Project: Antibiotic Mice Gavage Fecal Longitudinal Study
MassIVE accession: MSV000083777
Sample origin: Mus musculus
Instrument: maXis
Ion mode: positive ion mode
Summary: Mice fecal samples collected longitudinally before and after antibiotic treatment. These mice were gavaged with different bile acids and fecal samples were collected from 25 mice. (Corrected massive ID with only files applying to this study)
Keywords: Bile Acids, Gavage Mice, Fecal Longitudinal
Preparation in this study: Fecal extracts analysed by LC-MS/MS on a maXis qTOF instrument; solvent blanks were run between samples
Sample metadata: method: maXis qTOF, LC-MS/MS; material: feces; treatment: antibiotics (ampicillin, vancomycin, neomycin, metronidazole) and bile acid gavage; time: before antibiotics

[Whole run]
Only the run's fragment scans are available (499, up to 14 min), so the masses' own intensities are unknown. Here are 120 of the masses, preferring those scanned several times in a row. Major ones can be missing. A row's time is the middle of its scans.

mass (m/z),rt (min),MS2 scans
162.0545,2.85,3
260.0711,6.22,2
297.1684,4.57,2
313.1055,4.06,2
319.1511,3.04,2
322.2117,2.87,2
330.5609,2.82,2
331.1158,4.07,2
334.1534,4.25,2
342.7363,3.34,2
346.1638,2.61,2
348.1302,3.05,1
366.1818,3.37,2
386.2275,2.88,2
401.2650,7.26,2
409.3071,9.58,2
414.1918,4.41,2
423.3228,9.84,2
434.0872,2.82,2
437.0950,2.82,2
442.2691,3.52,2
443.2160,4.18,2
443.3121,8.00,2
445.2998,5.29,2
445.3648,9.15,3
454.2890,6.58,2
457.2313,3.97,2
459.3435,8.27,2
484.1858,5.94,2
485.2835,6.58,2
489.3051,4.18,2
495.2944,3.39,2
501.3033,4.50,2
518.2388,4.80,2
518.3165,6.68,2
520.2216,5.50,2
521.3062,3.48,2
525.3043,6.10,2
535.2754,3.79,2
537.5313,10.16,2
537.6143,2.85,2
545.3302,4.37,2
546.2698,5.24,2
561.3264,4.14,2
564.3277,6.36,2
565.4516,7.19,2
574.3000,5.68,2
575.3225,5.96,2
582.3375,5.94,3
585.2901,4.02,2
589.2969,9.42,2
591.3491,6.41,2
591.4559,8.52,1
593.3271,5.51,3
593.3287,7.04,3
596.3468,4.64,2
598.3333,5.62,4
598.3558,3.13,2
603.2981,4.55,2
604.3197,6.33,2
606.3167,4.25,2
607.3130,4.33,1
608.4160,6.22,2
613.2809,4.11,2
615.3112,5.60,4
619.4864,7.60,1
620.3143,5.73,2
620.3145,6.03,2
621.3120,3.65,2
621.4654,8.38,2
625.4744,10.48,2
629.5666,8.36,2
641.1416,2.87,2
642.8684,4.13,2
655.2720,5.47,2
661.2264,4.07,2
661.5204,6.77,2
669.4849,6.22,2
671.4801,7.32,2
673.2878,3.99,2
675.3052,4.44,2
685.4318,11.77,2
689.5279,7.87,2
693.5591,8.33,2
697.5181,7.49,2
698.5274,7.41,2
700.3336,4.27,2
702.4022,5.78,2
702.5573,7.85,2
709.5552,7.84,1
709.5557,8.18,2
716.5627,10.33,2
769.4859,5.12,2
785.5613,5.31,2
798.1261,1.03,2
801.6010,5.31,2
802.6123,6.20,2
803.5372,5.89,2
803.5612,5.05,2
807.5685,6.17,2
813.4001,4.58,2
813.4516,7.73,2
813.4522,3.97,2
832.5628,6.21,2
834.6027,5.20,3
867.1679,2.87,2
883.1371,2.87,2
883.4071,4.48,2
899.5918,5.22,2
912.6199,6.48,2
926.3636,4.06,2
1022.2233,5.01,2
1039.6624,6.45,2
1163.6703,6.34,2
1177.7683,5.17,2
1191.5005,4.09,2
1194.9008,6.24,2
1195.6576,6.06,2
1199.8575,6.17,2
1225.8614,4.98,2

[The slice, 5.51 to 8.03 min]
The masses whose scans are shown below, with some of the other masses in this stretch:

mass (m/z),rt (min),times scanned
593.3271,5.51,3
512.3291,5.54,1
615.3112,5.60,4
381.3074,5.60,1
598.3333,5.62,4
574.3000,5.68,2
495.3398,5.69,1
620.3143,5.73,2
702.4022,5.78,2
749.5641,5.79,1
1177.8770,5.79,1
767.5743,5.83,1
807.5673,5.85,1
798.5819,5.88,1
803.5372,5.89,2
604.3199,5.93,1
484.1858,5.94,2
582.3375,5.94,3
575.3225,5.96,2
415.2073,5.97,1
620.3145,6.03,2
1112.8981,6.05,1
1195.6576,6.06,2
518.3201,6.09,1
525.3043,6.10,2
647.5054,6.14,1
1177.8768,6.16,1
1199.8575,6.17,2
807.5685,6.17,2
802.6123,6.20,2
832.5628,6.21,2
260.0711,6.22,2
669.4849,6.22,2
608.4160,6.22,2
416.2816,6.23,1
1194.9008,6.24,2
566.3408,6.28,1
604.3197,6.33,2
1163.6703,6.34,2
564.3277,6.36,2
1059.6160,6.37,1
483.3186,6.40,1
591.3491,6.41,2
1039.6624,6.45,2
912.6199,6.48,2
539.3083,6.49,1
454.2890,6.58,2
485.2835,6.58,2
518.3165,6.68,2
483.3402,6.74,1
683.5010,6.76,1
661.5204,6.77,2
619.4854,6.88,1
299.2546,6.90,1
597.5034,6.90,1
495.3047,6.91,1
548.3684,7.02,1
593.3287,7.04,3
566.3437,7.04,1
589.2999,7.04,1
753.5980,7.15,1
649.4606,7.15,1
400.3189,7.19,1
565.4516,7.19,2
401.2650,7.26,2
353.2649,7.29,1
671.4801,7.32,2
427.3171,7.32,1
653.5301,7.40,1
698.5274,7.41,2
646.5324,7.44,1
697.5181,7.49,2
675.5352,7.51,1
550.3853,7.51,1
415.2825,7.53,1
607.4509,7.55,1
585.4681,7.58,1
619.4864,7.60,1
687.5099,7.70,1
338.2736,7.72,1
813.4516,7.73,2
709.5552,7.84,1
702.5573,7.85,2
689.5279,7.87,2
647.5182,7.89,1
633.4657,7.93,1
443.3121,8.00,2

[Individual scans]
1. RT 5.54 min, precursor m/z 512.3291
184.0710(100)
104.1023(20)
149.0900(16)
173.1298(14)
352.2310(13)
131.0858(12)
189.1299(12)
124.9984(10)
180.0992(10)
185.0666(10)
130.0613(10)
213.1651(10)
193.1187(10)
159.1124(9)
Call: Low-mass fragments fit 131.0858 C10H11+. No confident formula. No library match.

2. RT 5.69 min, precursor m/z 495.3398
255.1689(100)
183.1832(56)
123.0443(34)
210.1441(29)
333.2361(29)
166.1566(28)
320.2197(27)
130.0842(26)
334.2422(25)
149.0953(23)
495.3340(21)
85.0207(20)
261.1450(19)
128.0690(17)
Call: Low-mass fragments fit 123.0443 C7H7O2+. No confident formula. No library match.

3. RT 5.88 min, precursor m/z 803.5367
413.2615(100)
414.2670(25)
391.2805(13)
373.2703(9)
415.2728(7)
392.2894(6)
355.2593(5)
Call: Ion formula probably C48H76NaO8+. A better scan would help confirm this. Some main peaks are unassigned, so the spectrum may be mixed.

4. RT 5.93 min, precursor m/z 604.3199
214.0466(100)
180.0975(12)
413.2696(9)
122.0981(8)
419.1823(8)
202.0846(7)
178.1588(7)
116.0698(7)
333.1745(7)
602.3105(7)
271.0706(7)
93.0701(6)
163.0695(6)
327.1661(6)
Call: Low-mass fragments fit 116.0698 C5H10NO2+, 93.0701 C7H9+. No confident formula. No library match.

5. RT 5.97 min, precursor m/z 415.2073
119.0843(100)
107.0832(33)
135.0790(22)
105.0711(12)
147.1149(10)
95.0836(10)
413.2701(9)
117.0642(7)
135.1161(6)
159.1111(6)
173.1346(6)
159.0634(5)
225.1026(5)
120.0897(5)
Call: Likely formula C22H32O6 ([M+Na]+, ion C22H32NaO6+).

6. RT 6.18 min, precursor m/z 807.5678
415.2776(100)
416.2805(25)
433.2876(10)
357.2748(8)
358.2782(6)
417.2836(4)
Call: Ion formula probably C48H80NaO8+. A better scan would help confirm this. Some main peaks are unassigned, so the spectrum may be mixed.

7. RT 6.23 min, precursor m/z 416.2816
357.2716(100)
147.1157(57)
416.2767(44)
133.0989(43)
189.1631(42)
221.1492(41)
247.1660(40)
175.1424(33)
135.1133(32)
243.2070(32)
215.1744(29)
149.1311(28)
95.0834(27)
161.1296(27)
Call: No confident formula. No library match.

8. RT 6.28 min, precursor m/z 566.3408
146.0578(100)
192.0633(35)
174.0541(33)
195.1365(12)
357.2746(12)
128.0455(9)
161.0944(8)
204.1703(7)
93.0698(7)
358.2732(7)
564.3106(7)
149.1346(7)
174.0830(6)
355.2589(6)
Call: Low-mass fragments fit 93.0698 C7H9+. No confident formula. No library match.

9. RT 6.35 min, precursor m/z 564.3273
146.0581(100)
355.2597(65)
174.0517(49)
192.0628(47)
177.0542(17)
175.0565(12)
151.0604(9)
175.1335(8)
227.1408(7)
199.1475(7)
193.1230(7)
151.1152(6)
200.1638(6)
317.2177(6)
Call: The ion is C34H46NO6+. (p = 0.93).
Fragment ions:
- 151.0604 = C5H11O5+
- 175.1335 = C9H19O3+
- 177.0542 = C10H9O3+
- 193.1230 = C12H17O2+
- 199.1475 = C15H19+
- 200.1638 = C11H22NO2+

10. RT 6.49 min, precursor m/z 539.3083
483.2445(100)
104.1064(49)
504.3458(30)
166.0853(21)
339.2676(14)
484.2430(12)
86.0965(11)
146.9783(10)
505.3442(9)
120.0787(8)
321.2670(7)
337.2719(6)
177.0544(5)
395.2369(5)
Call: Mass differences fit C4H8 to 483.2445. Low-mass fragments fit 104.1064 C5H14NO+, 86.0965 C5H12N+. Possible markers: 104.1064 (choline). No confident formula. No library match.

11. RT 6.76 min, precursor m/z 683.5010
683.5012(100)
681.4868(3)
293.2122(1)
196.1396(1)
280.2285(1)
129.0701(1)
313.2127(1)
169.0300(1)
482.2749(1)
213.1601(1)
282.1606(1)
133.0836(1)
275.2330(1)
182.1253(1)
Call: Low-mass fragments fit 129.0701 C10H9+. No confident formula. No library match.

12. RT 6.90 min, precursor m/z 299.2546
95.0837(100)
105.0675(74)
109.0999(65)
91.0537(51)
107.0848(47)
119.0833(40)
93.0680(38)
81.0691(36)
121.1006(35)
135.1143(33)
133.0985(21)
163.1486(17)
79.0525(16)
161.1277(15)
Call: Low-mass fragments fit 91.0537 C7H7+, 81.0691 C6H9+. Possible markers: 91.0537 (benzyl or tropylium). No confident formula. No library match.

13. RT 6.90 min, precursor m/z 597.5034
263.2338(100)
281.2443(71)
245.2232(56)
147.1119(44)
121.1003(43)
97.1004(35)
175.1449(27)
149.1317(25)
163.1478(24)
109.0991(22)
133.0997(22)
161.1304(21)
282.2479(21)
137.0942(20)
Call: Low-mass fragments fit 163.1478 C12H19+, 149.1317 C11H17+, 147.1119 C6H15N2O2+, 121.1003 C9H13+, 97.1004 C7H13+. No confident formula. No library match.

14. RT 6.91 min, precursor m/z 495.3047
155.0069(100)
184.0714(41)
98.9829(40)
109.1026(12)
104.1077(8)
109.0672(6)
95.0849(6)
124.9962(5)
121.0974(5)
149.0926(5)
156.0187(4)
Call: Low-mass fragments fit 104.1077 C5H14NO+, 95.0849 C7H11+. No confident formula. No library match.

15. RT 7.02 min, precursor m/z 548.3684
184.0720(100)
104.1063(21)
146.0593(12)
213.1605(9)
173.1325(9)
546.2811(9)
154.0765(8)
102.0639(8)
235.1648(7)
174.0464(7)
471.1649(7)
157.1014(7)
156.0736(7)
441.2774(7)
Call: LPC 20:2, C28H54NO7P, [M+H]+; lysophosphatidylcholine by its class-specific fragments. Double-bond position and branching are not determined.
Fragment ions:
- 104.1063 = C5H14NO+
- 146.0593 = C9H8NO+
- 157.1014 = C12H13+
- 173.1325 = C13H17+
- 184.0720 = C5H15NO4P+

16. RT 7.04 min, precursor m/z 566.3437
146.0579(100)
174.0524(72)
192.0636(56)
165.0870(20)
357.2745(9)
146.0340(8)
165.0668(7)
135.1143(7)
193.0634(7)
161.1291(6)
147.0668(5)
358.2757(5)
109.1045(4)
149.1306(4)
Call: The ion is C34H48NO6+. (p = 0.91).
Fragment ions:
- 193.0634 = C14H9O+
- 358.2757 = C23H36NO2+

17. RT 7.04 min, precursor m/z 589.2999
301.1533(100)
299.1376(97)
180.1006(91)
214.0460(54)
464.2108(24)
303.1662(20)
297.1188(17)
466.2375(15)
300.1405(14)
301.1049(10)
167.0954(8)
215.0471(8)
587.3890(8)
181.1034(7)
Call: Likely formula C33H40N4O6 ([M+H]+, ion C33H41N4O6+). (p = 0.94). Likely class: Tetrapyrroles and derivatives.
Fragment ions:
- 214.0460 = C7H8N3O5+
- 297.1188 = C12H17N4O5+
- 299.1376 = C17H19N2O3+
- 301.1533 = C17H21N2O3+
- 303.1662 = C12H23N4O5+
- 464.2108 = C30H28N2O3+•
- 466.2375 = C31H32NO3+ loss of C2H9N3O3

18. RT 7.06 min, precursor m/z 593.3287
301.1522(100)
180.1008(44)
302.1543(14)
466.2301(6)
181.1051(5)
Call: Likely formula C33H44N4O6 ([M+H]+, ion C33H45N4O6+). (p = 0.98). Likely class: Tetrapyrroles and derivatives.
Possible structures for C33H44N4O6 [M+H]+ (probability):
- Urobilinogen, CCC1=C(C)C(Cc2[nH]c(Cc3[nH]c(CC4NC(=O)C(C)=C4CC)c(C)c3CCC(=O)O)c(CCC(=O)O)c2C)NC1=O, p=0.45
- other, p=0.55
Fragment ions:
- 180.1008 = C10H14NO2+
- 301.1522 = C14H23NO6+•
- 466.2301 = C26H32N3O5+ loss of C7H13NO

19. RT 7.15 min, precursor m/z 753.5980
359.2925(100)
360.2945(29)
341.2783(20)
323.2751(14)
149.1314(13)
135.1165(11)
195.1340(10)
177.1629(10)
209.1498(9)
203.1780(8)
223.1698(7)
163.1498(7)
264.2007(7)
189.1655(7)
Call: The ion is C48H81O6+. (p = 1.00). Likely class: Steroids and steroid derivatives.
Fragment ions:
- 135.1165 = C10H15+
- 149.1314 = C11H17+
- 177.1629 = C13H21+
- 203.1780 = C15H23+
- 223.1698 = C14H23O2+
- 359.2925 = C24H39O2+

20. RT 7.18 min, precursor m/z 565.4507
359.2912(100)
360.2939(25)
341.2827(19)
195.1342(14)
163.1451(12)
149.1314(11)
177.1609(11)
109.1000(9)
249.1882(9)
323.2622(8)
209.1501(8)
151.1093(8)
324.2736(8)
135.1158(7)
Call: Low-mass fragments fit 149.1314 C11H17+, 135.1158 C10H15+. No confident formula. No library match.

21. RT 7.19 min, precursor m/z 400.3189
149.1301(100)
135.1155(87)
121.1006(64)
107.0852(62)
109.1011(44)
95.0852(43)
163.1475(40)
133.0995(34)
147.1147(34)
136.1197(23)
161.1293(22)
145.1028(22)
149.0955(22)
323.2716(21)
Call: Ion formula probably C26H42NO2+. This ion alone may not settle the call.

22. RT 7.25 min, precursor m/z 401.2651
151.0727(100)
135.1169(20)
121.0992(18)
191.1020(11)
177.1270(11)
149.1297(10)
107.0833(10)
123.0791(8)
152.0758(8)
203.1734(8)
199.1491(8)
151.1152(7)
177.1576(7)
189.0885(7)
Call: Ion formula probably C25H37O4+. A better scan would help confirm this. Some main peaks are unassigned, so the spectrum may be mixed.

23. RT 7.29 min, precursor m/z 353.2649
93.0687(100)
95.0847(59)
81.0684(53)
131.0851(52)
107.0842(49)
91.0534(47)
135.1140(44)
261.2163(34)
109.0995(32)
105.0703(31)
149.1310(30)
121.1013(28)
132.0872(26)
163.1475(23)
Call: Low-mass fragments fit 131.0851 C10H11+, 121.1013 C9H13+, 105.0703 C8H9+, 95.0847 C7H11+, 91.0534 C7H7+. Possible markers: 91.0534 (benzyl or tropylium). No confident formula. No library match.

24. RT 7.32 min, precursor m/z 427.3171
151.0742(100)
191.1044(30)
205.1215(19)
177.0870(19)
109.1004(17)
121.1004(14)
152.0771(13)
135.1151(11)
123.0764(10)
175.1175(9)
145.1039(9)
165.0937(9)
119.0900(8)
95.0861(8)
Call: Ion formula probably C28H43O3+. A better scan would help confirm this. (p = 0.73).
Fragment ions:
- 95.0861 = C7H11+
- 109.1004 = C8H13+
- 121.1004 = C9H13+
- 151.0742 = C9H11O2+
- 205.1215 = C13H17O2+

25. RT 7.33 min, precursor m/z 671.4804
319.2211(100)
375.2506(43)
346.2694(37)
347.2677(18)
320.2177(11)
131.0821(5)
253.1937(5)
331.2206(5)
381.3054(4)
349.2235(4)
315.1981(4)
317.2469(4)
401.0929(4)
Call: Ion formula probably C39H68NaO7+. A better scan would help confirm this.

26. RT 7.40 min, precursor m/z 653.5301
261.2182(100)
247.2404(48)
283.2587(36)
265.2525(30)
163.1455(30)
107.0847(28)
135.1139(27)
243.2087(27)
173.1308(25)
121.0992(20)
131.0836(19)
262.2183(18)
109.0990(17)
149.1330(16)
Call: Ion formula probably C39H73O7+. Some main peaks are unassigned, so the spectrum may be mixed.

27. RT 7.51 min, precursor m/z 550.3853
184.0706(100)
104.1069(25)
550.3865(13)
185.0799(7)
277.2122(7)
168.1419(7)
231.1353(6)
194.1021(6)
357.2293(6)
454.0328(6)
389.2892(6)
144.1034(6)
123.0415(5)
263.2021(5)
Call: The ion is C28H57NO7P+. A better scan would help confirm this.

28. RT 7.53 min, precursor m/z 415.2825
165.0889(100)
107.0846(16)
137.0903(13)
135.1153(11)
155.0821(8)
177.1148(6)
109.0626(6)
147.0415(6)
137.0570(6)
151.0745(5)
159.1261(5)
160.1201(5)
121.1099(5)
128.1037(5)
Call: Ion formula probably C26H39O4+. A better scan would help confirm this. Some main peaks are unassigned, so the spectrum may be mixed.

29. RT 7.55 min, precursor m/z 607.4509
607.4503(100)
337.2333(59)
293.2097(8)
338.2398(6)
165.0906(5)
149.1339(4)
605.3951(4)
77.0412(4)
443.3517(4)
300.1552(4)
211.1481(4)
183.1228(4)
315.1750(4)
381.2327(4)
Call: Ion formula probably C34H64NaO7+.
Fragment ions:
- 165.0906 = C10H13O2+
- 211.1481 = C16H19+
- 337.2333 = C18H34NaO4+
- 443.3517 = C27H48NaO3+ loss of C7H16O4
- 607.4503 = C34H64NaO7+ precursor

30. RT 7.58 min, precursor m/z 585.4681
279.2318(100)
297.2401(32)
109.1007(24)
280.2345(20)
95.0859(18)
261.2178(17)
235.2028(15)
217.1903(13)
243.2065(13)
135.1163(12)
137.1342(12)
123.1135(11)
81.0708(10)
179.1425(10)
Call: Ion formula probably C34H65O7+.
Fragment ions:
- 81.0708 = C6H9+
- 95.0859 = C7H11+
- 109.1007 = C8H13+
- 135.1163 = C10H15+
- 179.1425 = C12H19O+
- 279.2318 = C18H31O2+
- 297.2401 = C18H33O3+

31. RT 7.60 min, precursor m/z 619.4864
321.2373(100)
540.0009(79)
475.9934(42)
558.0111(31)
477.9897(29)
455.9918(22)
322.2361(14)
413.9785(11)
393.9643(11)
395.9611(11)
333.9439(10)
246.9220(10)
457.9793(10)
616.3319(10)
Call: Ion formula probably C36H68NaO6+. A better scan would help confirm this. Some main peaks are unassigned, so the spectrum may be mixed.

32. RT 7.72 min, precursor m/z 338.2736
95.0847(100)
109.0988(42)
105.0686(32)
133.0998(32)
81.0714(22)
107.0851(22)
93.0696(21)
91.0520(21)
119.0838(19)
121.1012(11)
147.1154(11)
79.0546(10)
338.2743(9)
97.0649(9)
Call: Low-mass fragments fit 121.1012 C9H13+, 107.0851 C8H11+, 97.0649 C6H9O+, 95.0847 C7H11+, 93.0696 C7H9+, 79.0546 C6H7+. No confident formula. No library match.

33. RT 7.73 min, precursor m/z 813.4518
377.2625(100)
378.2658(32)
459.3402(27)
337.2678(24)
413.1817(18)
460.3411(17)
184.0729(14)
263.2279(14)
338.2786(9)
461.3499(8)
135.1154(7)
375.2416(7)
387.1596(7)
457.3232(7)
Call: No confident formula. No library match.

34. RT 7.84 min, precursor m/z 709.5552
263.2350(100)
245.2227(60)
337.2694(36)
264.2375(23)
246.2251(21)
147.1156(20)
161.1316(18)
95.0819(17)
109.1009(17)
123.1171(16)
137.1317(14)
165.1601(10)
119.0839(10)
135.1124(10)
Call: Low-mass fragments fit 161.1316 C12H17+, 137.1317 C10H17+, 135.1124 C5H15N2O2+, 123.1171 C9H15+, 109.1009 C8H13+. No confident formula. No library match.

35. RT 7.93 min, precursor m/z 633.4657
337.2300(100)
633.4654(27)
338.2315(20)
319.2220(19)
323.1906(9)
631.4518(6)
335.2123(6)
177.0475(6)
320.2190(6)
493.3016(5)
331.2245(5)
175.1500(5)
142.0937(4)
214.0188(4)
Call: Ion formula probably C36H66NaO7+. Some main peaks are unassigned, so the spectrum may be mixed.

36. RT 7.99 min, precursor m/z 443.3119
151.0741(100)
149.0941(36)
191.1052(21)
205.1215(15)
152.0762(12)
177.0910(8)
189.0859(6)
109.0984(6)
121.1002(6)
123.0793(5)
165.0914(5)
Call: Tentatively CC(=CCCC1(C)CCc2c(C)c(O)cc(C)c2O1)CCC=C(C)CCCC(C)C(=O)O or a related isomer (C28H42O4, [M+H]+). (p = 0.51). Likely class: Prenol lipids.
Possible structures for C28H42O4 [M+H]+ (probability):
- CC(=CCCC1(C)CCc2c(C)c(O)cc(C)c2O1)CCC=C(C)CCCC(C)C(=O)O, p=0.08
- COc1cc(C)c2c(c1)CCC(C)(CCC=C(C)CCC=C(C)CCCC(C)C(=O)O)O2, p=0.08
- CC(=CCCC1(C)CCc2cc(O)c(C)c(C)c2O1)CCC=C(C)CCCC(C)C(=O)O (in silico), p=0.07
- COC(=O)C(C)CCCC(C)=CCCC(C)=CCCC1(C)CCc2cc(O)cc(C)c2O1, p=0.04
- other, p=0.73
Fragment ions:
- 121.1002 = C9H13+
- 123.0793 = C8H11O+
- 151.0741 = C9H11O2+
- 165.0914 = C10H13O2+
- 177.0910 = C11H13O2+
- 191.1052 = C12H15O2+
- 205.1215 = C13H17O2+

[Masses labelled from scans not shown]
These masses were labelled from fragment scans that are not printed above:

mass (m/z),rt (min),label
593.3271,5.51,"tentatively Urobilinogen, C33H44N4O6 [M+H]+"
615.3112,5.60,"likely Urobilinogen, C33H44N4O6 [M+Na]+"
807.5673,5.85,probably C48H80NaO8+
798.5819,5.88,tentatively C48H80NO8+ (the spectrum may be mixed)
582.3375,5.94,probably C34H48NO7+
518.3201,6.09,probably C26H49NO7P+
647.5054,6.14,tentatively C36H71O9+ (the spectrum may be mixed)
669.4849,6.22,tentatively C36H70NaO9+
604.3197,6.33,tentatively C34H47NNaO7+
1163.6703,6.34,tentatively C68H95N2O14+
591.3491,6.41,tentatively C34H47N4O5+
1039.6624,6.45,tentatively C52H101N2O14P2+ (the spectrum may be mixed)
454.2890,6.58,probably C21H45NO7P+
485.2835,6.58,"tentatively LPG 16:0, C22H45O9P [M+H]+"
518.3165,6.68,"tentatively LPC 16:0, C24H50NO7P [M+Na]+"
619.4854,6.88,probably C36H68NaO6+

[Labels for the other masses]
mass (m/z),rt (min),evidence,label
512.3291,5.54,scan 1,not assigned
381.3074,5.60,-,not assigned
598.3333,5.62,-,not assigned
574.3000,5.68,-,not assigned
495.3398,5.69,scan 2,not assigned
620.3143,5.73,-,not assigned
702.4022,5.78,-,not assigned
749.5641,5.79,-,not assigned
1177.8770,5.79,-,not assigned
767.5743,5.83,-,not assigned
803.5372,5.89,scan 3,tentatively C48H76NaO8+ (the spectrum may be mixed)
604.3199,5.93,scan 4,not assigned
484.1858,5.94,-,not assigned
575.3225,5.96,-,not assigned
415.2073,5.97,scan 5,probably C22H32O6 [M+Na]+
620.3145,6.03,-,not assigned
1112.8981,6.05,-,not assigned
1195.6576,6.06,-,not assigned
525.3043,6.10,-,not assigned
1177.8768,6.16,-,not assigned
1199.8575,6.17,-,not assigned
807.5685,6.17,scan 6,tentatively C48H80NaO8+ (the spectrum may be mixed)
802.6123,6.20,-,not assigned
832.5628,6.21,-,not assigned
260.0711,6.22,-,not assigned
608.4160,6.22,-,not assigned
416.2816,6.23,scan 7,not assigned
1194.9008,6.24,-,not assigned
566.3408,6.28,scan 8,not assigned
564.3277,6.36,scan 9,C34H46NO6+
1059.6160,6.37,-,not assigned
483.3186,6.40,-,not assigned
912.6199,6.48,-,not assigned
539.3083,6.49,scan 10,not assigned
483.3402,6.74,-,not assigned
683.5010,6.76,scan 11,not assigned
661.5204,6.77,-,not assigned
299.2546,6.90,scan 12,not assigned
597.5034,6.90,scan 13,not assigned
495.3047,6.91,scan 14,not assigned
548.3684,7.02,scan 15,"LPC 20:2, C28H54NO7P [M+H]+"
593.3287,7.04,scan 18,probably C33H44N4O6 [M+H]+
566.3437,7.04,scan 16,C34H48NO6+
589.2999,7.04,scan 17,probably C33H40N4O6 [M+H]+
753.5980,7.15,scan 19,C48H81O6+
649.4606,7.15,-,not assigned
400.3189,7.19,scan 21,tentatively C26H42NO2+
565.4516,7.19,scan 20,not assigned
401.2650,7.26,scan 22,tentatively C25H37O4+ (the spectrum may be mixed)
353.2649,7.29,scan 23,not assigned
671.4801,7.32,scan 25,tentatively C39H68NaO7+
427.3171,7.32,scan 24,tentatively C28H43O3+
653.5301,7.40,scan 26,tentatively C39H73O7+ (the spectrum may be mixed)
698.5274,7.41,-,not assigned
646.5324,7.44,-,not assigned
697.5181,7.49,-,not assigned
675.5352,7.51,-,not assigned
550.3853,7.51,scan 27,probably C28H57NO7P+
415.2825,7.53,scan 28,tentatively C26H39O4+ (the spectrum may be mixed)
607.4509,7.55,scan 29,tentatively C34H64NaO7+
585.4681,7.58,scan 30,tentatively C34H65O7+
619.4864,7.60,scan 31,tentatively C36H68NaO6+ (the spectrum may be mixed)
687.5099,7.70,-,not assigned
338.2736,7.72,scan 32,not assigned
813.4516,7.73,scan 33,not assigned
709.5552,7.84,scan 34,not assigned
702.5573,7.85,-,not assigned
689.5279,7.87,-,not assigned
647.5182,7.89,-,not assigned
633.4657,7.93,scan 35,tentatively C36H66NaO7+ (the spectrum may be mixed)
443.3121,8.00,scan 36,"tentatively CC(=CCCC1(C)CCc2c(C)c(O)cc(C)c2O1)CCC=C(C)CCCC(C)C(=O)O or an isomer, C28H42O4 [M+H]+"